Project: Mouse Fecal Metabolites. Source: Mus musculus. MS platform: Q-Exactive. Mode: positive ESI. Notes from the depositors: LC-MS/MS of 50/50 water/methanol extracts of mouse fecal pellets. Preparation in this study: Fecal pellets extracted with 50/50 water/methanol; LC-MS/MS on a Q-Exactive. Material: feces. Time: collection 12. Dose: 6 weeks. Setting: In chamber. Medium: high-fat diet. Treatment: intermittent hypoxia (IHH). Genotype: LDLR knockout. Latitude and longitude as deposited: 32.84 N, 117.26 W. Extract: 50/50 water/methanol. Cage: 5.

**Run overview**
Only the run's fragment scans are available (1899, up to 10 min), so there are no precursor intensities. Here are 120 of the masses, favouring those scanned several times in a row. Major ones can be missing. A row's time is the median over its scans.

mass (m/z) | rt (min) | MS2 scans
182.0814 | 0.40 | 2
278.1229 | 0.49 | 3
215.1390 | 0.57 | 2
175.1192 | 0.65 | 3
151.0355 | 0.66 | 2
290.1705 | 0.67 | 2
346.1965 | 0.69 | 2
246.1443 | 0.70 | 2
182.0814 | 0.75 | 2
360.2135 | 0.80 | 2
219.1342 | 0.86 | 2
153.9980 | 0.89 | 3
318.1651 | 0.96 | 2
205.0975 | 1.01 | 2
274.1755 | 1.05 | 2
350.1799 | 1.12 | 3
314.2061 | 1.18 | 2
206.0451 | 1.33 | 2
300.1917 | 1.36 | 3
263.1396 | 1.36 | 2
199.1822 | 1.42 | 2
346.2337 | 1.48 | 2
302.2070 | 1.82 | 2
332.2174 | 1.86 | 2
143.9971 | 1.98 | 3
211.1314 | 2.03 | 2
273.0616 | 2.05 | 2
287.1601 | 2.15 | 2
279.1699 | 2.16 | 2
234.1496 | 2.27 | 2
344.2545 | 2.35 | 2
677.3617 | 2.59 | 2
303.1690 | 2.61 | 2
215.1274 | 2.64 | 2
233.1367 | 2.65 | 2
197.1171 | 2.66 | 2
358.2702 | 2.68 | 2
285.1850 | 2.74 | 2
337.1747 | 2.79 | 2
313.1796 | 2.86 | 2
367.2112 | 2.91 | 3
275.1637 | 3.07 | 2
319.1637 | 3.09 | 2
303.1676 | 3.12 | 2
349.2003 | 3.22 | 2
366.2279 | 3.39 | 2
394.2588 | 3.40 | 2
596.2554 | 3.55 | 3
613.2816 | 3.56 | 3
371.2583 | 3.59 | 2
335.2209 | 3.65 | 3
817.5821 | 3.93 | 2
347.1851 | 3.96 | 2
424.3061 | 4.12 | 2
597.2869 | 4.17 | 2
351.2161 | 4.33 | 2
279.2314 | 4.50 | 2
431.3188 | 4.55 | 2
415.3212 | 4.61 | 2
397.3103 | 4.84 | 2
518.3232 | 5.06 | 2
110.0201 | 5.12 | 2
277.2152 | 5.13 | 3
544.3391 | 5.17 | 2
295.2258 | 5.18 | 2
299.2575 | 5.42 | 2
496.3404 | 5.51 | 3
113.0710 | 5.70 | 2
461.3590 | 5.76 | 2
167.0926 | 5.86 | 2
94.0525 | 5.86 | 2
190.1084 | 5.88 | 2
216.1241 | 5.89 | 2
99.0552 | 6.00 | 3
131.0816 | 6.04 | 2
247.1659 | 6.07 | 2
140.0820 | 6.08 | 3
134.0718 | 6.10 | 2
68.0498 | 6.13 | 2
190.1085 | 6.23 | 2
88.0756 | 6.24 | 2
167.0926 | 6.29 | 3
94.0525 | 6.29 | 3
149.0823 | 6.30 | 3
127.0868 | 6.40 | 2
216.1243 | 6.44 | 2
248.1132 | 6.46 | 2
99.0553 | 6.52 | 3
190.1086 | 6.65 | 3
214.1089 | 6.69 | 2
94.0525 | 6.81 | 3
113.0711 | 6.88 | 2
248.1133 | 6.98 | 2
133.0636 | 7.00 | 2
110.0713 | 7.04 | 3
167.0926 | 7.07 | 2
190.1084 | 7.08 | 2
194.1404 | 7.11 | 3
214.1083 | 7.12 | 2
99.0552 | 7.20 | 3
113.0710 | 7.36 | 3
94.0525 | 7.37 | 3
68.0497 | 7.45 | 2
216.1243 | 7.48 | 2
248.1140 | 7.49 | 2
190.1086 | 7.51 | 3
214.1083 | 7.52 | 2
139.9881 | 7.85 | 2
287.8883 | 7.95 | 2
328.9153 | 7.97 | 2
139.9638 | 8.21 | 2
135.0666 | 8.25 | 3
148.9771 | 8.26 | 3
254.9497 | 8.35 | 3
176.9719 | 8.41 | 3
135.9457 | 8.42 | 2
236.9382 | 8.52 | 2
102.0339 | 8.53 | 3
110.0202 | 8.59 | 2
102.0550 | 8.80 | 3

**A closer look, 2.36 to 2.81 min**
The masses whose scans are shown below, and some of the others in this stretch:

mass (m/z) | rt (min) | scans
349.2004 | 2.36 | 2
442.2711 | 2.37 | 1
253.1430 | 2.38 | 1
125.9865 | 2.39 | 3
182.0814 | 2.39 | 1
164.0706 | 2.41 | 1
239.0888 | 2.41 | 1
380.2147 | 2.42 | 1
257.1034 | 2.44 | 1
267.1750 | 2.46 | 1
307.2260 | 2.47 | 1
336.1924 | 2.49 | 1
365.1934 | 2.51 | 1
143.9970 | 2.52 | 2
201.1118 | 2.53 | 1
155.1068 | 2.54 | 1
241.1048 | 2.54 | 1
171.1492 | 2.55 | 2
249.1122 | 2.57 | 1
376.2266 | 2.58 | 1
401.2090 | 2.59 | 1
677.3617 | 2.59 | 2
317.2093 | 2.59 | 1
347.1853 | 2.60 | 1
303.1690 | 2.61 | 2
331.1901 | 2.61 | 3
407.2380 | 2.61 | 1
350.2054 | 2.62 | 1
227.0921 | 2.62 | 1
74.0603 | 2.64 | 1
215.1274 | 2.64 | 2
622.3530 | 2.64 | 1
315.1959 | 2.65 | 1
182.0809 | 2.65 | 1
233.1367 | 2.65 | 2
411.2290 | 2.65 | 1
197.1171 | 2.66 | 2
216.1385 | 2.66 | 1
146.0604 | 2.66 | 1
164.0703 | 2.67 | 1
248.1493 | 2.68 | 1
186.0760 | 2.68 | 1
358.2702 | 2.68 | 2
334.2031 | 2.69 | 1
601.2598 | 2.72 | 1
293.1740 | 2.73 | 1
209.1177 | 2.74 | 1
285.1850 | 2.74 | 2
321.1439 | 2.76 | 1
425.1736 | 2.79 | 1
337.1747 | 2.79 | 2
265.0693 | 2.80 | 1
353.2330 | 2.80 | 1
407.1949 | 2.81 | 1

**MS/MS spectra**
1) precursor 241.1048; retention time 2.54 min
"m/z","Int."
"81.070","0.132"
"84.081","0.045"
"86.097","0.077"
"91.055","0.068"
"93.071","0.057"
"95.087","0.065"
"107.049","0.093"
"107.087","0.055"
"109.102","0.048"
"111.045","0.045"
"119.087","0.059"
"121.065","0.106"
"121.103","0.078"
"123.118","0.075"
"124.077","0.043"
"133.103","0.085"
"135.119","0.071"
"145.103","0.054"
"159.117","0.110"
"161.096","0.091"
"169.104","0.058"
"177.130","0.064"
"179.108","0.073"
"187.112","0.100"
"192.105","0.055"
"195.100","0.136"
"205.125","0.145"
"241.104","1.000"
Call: Neutral losses: CH2O2 to 195.100. By mass alone: 109.102 C8H13+, 95.087 C7H11+, 91.055 C7H7+, 86.097 C5H12N+, 84.081 C5H10N+, 81.070 C6H9+.

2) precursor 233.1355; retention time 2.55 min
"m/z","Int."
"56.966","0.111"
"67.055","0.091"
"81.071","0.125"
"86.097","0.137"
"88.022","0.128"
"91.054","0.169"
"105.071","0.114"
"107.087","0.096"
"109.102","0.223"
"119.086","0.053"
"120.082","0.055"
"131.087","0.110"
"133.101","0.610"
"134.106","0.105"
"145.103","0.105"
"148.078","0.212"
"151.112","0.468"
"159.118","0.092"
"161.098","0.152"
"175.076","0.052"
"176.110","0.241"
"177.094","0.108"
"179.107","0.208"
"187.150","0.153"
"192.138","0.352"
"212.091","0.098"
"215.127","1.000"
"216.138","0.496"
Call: By mass alone: 133.101 C10H13+, 119.086 C9H11+, 107.087 C8H11+, 105.071 C8H9+, 91.054 C7H7+, 81.071 C6H9+, 67.055 C5H7+.

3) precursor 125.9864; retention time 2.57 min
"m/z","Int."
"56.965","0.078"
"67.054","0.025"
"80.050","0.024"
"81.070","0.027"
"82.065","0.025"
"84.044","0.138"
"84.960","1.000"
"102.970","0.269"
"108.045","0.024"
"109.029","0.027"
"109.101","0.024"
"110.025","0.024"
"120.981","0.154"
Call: Reads as calcium adduct ion (CaC3H4NO2+).

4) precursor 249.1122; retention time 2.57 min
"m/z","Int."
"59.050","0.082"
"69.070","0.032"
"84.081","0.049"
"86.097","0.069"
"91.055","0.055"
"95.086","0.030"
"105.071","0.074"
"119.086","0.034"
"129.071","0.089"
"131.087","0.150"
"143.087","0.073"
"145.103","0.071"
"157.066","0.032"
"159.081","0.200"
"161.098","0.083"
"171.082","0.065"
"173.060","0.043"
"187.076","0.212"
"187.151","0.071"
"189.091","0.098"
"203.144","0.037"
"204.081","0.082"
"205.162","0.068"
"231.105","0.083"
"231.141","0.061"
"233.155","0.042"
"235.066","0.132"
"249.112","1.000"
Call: Neutral losses: C2H4O2 to 189.091. By mass alone: 119.086 C9H11+, 105.071 C8H9+, 95.086 C7H11+, 91.055 C7H7+, 86.097 C5H12N+, 84.081 C5H10N+, 69.070 C5H9+, 59.050 C3H7O+.

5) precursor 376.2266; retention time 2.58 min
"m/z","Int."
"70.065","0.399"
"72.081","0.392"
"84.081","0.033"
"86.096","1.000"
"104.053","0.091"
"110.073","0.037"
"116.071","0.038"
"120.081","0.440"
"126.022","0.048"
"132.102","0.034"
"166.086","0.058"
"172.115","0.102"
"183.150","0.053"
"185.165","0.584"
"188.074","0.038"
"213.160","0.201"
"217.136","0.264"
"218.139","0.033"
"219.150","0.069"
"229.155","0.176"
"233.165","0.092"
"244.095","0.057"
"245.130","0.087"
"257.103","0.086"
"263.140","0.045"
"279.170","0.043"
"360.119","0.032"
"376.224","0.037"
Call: Ion C20H30N3O4+, likely [M+H]+ of C20H29N3O4; structure open.
Peak formulas, by exact mass:
- 376.224 precursor
- 279.170 C15H23N2O3+
- 263.140 C14H19N2O3+
- 245.130 C14H17N2O2+
- 233.165 C14H21N2O+
- 229.155 C11H21N2O3+
- 219.150 C13H19N2O+
- 213.160 C11H21N2O2+
- 185.165 C10H21N2O+
- 183.150 C10H19N2O+
- 166.086 C9H12NO2+
- 120.081 C8H10N+
- 86.096 C5H12N+
- 72.081 C4H10N+
- 70.065 C4H8N+

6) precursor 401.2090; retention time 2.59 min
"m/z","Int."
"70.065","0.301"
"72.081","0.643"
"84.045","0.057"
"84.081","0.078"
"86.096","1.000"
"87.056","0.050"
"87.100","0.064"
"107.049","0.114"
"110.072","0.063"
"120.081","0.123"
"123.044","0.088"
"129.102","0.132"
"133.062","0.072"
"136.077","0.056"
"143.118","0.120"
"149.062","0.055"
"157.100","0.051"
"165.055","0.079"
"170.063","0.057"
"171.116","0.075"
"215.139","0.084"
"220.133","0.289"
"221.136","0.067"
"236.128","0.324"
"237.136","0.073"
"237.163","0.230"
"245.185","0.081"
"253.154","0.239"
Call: Ion C22H29N2O5+, likely [M+H]+ of C22H28N2O5; structure open.
Peak formulas, by exact mass:
- 253.154 C13H21N2O3+
- 237.163 C18H21+
- 236.128 C13H18NO3+
- 220.133 C13H18NO2+
- 215.139 C10H19N2O3+
- 171.116 C13H15+
- 165.055 C9H9O3+
- 143.118 C7H15N2O+
- 129.102 C6H13N2O+
- 123.044 C7H7O2+
- 120.081 C8H10N+
- 107.049 C7H7O+
- 87.056 C3H7N2O+
- 86.096 C5H12N+
- 84.081 C5H10N+
- 84.045 C4H6NO+
- 72.081 C4H10N+
- 70.065 C4H8N+
Possible structures for C22H28N2O5 [M+H]+ (probability):
- O=C(CCc1ccc(O)cc1)NCCCCNC(=O)CCc1ccc(O)c(O)c1 (in silico) (0.22)
- other (0.78)

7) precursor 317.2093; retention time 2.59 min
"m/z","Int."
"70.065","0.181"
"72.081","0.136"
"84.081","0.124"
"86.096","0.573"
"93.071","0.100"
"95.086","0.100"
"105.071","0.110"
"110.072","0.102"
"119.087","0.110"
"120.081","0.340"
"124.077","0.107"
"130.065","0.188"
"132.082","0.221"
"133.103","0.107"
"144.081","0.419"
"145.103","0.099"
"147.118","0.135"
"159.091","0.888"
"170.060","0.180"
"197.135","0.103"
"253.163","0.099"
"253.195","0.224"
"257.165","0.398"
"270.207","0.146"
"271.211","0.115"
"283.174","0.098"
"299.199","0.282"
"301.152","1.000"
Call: Neutral losses: H2O to 299.199, CH2O2 + H2O to 253.195. By mass alone: 105.071 C8H9+, 95.086 C7H11+, 93.071 C7H9+, 86.096 C5H12N+, 84.081 C5H10N+, 72.081 C4H10N+, 70.065 C4H8N+.

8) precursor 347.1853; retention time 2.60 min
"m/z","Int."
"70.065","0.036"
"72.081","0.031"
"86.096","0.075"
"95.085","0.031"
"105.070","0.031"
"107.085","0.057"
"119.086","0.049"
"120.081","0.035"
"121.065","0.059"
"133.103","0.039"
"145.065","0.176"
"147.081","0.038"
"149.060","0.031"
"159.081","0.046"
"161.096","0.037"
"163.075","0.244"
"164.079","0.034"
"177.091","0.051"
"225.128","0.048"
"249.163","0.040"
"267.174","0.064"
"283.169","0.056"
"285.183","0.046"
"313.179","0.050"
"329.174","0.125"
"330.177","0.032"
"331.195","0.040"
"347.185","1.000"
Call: Candidate ion formulas, none certain: C21H23N4O+ 0.08. Neutral losses: H2O to 329.174, CH2O2 + H2O to 283.169. By mass alone: 120.081 C8H10N+, 119.086 C9H11+, 107.085 C8H11+, 105.070 C8H9+, 95.085 C7H11+, 86.096 C5H12N+, 72.081 C4H10N+, 70.065 C4H8N+.

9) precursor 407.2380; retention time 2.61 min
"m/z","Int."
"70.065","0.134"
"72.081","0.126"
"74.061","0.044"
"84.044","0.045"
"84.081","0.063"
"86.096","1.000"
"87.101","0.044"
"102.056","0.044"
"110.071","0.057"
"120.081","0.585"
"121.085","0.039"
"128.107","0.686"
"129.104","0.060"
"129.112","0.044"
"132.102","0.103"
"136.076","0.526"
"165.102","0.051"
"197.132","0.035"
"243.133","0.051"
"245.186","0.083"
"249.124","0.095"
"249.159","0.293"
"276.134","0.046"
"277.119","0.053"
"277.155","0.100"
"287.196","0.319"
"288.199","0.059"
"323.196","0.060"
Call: By mass alone: 129.104 C6H13N2O+, 120.081 C8H10N+, 86.096 C5H12N+, 84.081 C5H10N+, 72.081 C4H10N+, 70.065 C4H8N+.

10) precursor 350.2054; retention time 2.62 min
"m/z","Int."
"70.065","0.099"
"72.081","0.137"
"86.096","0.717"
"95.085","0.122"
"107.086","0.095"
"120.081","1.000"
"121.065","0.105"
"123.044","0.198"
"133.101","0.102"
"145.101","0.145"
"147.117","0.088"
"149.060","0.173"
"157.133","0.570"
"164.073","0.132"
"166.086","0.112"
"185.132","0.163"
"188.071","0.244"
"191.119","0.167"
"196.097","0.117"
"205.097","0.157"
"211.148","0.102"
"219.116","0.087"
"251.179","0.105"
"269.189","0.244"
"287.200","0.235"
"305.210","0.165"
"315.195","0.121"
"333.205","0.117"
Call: Ion C18H28N3O4+, likely [M+H]+ of C18H27N3O4; structure open. A better scan would help confirm this.
Peak formulas, by exact mass:
- 333.205 C18H27N3O3+•
- 315.195 C18H25N3O2+•
- 305.210 C17H27N3O2+•
- 287.200 C17H25N3O+•
- 269.189 C17H23N3+•
- 219.116 C17H15+
- 211.148 C16H19+
- 205.097 C11H13N2O2+
- 196.097 C10H14NO3+
- 191.119 C11H15N2O+
- 188.071 C11H10NO2+
- 185.132 C14H17+
- 166.086 C9H12NO2+
- 157.133 C8H17N2O+
- 149.060 C9H9O2+
- 147.117 C11H15+
- 145.101 C11H13+
- 133.101 C10H13+
- 123.044 C7H7O2+
- 121.065 C8H9O+
- 120.081 C8H10N+
- 107.086 C8H11+
- 95.085 C7H11+
- 86.096 C5H12N+
- 72.081 C4H10N+
- 70.065 C4H8N+
Possible structures for C18H27N3O4 [M+H]+ (probability):
- Ala-Ile-Phe, CCC(C)C(NC(=O)C(C)N)C(=O)NC(Cc1ccccc1)C(=O)O (0.07)
- Leu-Ala-Phe, CC(C)CC(N)C(=O)NC(C)C(=O)NC(Cc1ccccc1)C(=O)O (0.04)
- other (0.89)

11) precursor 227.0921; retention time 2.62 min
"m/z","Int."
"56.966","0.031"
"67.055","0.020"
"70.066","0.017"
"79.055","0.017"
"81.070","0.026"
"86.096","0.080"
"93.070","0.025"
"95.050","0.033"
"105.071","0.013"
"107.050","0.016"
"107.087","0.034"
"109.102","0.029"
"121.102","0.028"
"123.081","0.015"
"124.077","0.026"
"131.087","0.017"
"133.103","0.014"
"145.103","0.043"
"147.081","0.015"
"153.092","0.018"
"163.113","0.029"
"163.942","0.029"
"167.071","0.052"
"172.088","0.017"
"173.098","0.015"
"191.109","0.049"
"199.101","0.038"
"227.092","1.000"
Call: Neutral losses: C2H4O2 to 167.071, C2H2O3 to 153.092, C5H8O4 to 95.050. By mass alone: 123.081 C8H11O+, 121.102 C9H13+, 109.102 C8H13+, 107.087 C8H11+, 107.050 C7H7O+, 105.071 C8H9+, 95.050 C6H7O+, 93.070 C7H9+, 81.070 C6H9+, 79.055 C6H7+, 70.066 C4H8N+, 67.055 C5H7+.

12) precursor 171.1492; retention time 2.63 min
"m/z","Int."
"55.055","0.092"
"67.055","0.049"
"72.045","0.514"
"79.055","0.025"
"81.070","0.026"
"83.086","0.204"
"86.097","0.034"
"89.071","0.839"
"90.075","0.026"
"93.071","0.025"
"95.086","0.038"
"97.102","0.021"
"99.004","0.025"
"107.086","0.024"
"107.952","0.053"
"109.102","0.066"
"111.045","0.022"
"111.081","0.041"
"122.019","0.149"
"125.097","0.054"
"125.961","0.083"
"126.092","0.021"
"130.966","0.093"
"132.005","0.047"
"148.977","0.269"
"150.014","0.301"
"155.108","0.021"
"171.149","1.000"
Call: Tentatively 3-Cyclohexyl-1,1-dimethylurea, CN(C)C(=O)NC1CCCCC1 (C9H18N2O, [M+H]+).
Peak formulas, by exact mass:
- 171.149 precursor
- 111.081 C7H11O+
- 109.102 C8H13+
- 95.086 C7H11+
- 89.071 C3H9N2O+
- 86.097 C5H12N+
- 83.086 C6H11+
- 72.045 C3H6NO+
- 67.055 C5H7+
- 55.055 C4H7+
Possible structures for C9H18N2O [M+H]+ (probability):
- 3-Cyclohexyl-1,1-dimethylurea, CN(C)C(=O)NC1CCCCC1 (0.62)
- other (0.38)

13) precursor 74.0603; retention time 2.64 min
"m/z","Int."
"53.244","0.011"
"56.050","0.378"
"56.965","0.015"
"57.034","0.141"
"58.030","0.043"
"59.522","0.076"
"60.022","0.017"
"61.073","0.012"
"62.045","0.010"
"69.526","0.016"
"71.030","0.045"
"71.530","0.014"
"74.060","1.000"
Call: Ion C3H8NO+, likely [M+H]+ of C3H7NO; structure open.
Peak formulas, by exact mass:
- 74.060 precursor
- 58.030 C2H4NO+
- 57.034 C3H5O+
- 56.050 C3H6N+
Possible structures for C3H7NO [M+H]+ (probability):
- Aminoacetone, CC(=O)CN (0.27)
- Propanamide, CCC(N)=O (0.04)
- 3-Aminopropanal, NCCC=O (0.03)
- other (0.66)

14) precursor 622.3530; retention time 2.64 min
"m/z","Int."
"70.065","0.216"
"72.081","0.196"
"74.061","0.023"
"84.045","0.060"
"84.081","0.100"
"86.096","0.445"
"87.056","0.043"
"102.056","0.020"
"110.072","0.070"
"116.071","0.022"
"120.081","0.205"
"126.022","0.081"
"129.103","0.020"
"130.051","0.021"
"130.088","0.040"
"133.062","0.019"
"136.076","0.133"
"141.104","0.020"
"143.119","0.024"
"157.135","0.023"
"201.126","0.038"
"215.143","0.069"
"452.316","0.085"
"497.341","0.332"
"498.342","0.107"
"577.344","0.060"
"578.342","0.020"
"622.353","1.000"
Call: By mass alone: 120.081 C8H10N+, 87.056 C3H7N2O+, 86.096 C5H12N+, 84.081 C5H10N+, 84.045 C4H6NO+, 74.061 C3H8NO+, 72.081 C4H10N+, 70.065 C4H8N+.

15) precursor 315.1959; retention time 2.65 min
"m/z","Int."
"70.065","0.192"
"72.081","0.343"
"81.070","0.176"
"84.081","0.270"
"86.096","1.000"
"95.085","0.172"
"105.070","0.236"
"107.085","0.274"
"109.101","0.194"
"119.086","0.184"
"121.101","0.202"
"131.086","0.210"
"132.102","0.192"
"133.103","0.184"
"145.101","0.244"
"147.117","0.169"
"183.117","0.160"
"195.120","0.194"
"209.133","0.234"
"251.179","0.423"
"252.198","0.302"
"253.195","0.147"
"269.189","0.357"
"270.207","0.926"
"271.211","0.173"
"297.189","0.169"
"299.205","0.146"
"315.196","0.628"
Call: Neutral losses: CH2O2 to 269.189, CH2O2 + H2O to 251.179. By mass alone: 147.117 C11H15+, 145.101 C11H13+, 131.086 C10H11+, 121.101 C9H13+, 119.086 C9H11+, 109.101 C8H13+, 107.085 C8H11+, 105.070 C8H9+, 95.085 C7H11+, 86.096 C5H12N+, 84.081 C5H10N+, 81.070 C6H9+, 72.081 C4H10N+, 70.065 C4H8N+.

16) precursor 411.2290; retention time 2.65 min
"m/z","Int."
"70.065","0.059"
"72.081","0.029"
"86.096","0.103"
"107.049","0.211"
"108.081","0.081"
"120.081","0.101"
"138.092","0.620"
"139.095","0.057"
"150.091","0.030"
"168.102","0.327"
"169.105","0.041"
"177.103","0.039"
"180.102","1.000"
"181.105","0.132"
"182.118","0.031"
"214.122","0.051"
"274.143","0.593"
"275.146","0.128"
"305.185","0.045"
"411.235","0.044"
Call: Ion C24H31N2O4+, likely [M+H]+ of C24H30N2O4; structure open.
Peak formulas, by exact mass:
- 305.185 C17H25N2O3+
- 274.143 C16H20NO3+
- 214.122 C14H16NO+
- 180.102 C10H14NO2+
- 168.102 C9H14NO2+
- 138.092 C8H12NO+
- 120.081 C8H10N+
- 108.081 C7H10N+
- 107.049 C7H7O+
- 86.096 C5H12N+
- 70.065 C4H8N+

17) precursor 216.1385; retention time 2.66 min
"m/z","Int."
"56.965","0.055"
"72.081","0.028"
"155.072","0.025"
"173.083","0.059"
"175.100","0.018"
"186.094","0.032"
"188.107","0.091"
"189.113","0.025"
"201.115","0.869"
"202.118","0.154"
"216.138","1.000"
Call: Ion C14H18NO+, likely [M+H]+ of C14H17NO; structure open.
Peak formulas, by exact mass:
- 216.138 precursor
- 201.115 C13H15NO+•
- 188.107 C12H14NO+
Possible structures for C14H17NO [M+H]+ (probability):
- 6-methoxy-4a-methyl-1,2,3,4-tetrahydrocarbazole, COc1ccc2c(c1)C1(C)CCCCC1=N2 (0.06)
- 7-methoxy-9-methyl-1,2,3,4-tetrahydrocarbazole, COc1ccc2c3c(n(C)c2c1)CCCC3 (0.05)
- 8-methoxy-5-methyl-2,3,4,9-tetrahydro-1H-carbazole, COc1ccc(C)c2c3c([nH]c12)CCCC3 (0.05)
- COc1cc2c3c(c1)c(C)c(C)n3CCC2 (0.04)
- 8-methoxy-9-methyl-1,2,3,4-tetrahydrocarbazole, COc1cccc2c3c(n(C)c12)CCCC3 (0.04)
- other (0.76)

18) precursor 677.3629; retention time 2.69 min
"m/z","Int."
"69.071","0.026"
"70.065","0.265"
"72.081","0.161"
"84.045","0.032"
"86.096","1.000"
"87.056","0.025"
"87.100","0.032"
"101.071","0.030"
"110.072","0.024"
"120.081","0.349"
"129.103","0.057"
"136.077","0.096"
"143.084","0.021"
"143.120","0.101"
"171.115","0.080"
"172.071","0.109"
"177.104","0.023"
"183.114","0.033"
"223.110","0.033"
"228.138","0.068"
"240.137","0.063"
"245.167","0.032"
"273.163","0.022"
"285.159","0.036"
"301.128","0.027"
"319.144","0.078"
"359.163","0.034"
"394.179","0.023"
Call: By mass alone: 129.103 C6H13N2O+, 120.081 C8H10N+, 86.096 C5H12N+, 72.081 C4H10N+, 70.065 C4H8N+.

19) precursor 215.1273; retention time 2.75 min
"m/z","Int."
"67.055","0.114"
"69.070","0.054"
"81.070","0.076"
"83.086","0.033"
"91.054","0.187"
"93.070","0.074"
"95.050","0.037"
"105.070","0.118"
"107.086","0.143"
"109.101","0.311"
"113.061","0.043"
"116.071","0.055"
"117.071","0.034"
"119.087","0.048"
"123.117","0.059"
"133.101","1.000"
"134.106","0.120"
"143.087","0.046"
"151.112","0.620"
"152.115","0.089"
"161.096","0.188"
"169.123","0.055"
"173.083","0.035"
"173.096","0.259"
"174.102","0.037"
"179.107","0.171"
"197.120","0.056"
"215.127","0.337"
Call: Ion formula C11H19O4+; adduct and structure open.
Peak formulas, by exact mass:
- 215.127 precursor
- 179.107 C11H15O2+
- 169.123 C10H17O2+
- 161.096 C11H13O+
- 151.112 C10H15O+
- 133.101 C10H13+
- 123.117 C9H15+
- 119.087 C9H11+
- 113.061 C6H9O2+
- 109.101 C8H13+
- 107.086 C8H11+
- 105.070 C8H9+
- 93.070 C7H9+
- 91.054 C7H7+
- 81.070 C6H9+
- 69.070 C5H9+
- 67.055 C5H7+

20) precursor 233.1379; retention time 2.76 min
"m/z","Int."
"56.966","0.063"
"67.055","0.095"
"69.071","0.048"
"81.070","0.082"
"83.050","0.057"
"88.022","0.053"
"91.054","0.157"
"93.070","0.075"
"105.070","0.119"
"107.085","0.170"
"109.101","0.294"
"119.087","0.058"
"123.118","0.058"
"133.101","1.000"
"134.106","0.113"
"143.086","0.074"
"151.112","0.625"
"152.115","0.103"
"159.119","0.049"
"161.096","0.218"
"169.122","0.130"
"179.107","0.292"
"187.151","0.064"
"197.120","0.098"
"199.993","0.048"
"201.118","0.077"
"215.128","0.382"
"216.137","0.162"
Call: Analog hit: Hydroxysebacic acid | O=C(O)CCCCCCC(O)CC(=O)O | [M+H]+ | delta +14.0157 | +CH2. Likely C11H20O5, observed as [M+H]+. The link is tentative.
Peak formulas, by exact mass:
- 215.128 C11H19O4+
- 179.107 C11H15O2+
- 169.122 C10H17O2+
- 161.096 C11H13O+
- 151.112 C10H15O+
- 133.101 C10H13+
- 109.101 C8H13+
- 107.085 C8H11+
- 105.070 C8H9+
- 93.070 C7H9+
- 91.054 C7H7+
- 83.050 C5H7O+
- 81.070 C6H9+
- 67.055 C5H7+

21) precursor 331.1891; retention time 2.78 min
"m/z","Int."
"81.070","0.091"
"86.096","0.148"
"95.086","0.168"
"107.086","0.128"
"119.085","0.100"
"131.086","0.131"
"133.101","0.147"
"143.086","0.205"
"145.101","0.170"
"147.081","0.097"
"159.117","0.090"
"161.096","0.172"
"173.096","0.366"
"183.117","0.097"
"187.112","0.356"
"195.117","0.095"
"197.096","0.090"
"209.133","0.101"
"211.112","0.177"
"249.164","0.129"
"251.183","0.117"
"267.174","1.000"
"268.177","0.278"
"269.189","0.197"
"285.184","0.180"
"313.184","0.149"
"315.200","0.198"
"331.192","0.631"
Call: Neutral losses: CH2O2 to 285.184, CH2O2 + H2O to 267.174. By mass alone: 159.117 C12H15+, 145.101 C11H13+, 143.086 C11H11+, 133.101 C10H13+, 131.086 C10H11+, 119.085 C9H11+, 107.086 C8H11+, 95.086 C7H11+, 86.096 C5H12N+, 81.070 C6H9+.

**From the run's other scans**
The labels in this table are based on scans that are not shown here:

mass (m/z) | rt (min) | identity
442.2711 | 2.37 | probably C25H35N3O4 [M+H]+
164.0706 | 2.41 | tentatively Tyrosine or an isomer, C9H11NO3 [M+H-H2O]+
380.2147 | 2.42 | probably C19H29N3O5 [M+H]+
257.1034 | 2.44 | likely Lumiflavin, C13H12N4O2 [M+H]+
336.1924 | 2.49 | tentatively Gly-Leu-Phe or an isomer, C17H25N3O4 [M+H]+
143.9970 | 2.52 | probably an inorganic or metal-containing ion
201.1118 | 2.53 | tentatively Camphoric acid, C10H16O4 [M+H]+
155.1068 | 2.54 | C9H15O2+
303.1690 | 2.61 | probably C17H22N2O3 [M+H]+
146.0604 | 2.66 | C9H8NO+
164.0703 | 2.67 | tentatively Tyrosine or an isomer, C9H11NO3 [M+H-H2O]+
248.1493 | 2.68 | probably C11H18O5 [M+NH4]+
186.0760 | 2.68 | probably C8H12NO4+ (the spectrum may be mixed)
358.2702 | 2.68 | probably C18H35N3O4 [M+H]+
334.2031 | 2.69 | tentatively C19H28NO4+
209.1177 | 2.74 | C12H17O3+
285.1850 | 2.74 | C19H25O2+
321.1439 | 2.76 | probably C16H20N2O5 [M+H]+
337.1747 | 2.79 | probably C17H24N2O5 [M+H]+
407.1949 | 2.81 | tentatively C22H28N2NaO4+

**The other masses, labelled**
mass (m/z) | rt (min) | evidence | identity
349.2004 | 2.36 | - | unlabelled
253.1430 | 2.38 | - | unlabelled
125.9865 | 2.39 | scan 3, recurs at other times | probably a calcium adduct ion (perhaps background, or a peak's tail)
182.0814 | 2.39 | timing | probably [M+H]+ of the molecule that gives 164.0706 (tentatively Tyrosine or an isomer)
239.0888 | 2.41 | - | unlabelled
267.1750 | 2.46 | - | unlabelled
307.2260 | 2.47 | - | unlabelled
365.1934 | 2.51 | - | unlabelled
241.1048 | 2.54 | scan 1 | unlabelled
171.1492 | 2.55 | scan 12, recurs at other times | tentatively 3-Cyclohexyl-1,1-dimethylurea, C9H18N2O [M+H]+ (perhaps background, or a peak's tail)
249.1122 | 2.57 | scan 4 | unlabelled
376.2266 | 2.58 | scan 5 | probably C20H29N3O4 [M+H]+
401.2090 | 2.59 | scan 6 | probably C22H28N2O5 [M+H]+
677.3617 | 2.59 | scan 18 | unlabelled
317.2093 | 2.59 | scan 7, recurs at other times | unlabelled (perhaps background, or a peak's tail)
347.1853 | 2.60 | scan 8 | unlabelled
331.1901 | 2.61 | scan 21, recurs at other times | unlabelled (perhaps background, or a peak's tail)
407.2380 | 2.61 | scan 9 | unlabelled
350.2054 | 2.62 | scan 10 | probably C18H27N3O4 [M+H]+
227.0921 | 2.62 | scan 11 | unlabelled
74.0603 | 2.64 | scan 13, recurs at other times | probably C3H7NO [M+H]+ (perhaps background, or a peak's tail)
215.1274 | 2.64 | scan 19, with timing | probably [M+H-H2O]+ of the molecule that gives 233.1367 (C11H20O5)
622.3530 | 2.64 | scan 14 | unlabelled
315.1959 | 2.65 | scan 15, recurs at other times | unlabelled (perhaps background, or a peak's tail)
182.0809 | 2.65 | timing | probably [M+H]+ of the molecule that gives 164.0703 (tentatively Tyrosine or an isomer)
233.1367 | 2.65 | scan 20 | probably C11H20O5 [M+H]+
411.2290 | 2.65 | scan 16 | probably C24H30N2O4 [M+H]+
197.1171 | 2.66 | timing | probably [M+H-2H2O]+ of the molecule that gives 233.1367 (C11H20O5)
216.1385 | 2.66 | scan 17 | probably C14H17NO [M+H]+
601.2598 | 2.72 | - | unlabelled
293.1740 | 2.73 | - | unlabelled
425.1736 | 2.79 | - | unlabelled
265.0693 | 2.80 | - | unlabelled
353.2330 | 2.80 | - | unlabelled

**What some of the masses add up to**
- At 2.41 min, 2 masses probably come from one molecule, tentatively Tyrosine or an isomer (C9H11NO3): 164.0706 [M+H-H2O]+ and 182.0814 [M+H]+.
- At 2.65 min, 3 masses probably come from one molecule, C11H20O5: 233.1367 [M+H]+, 215.1274 [M+H-H2O]+ and 197.1171 [M+H-2H2O]+.
- At 2.67 min, 2 masses probably come from one molecule, tentatively Tyrosine or an isomer (C9H11NO3): 164.0703 [M+H-H2O]+ and 182.0809 [M+H]+.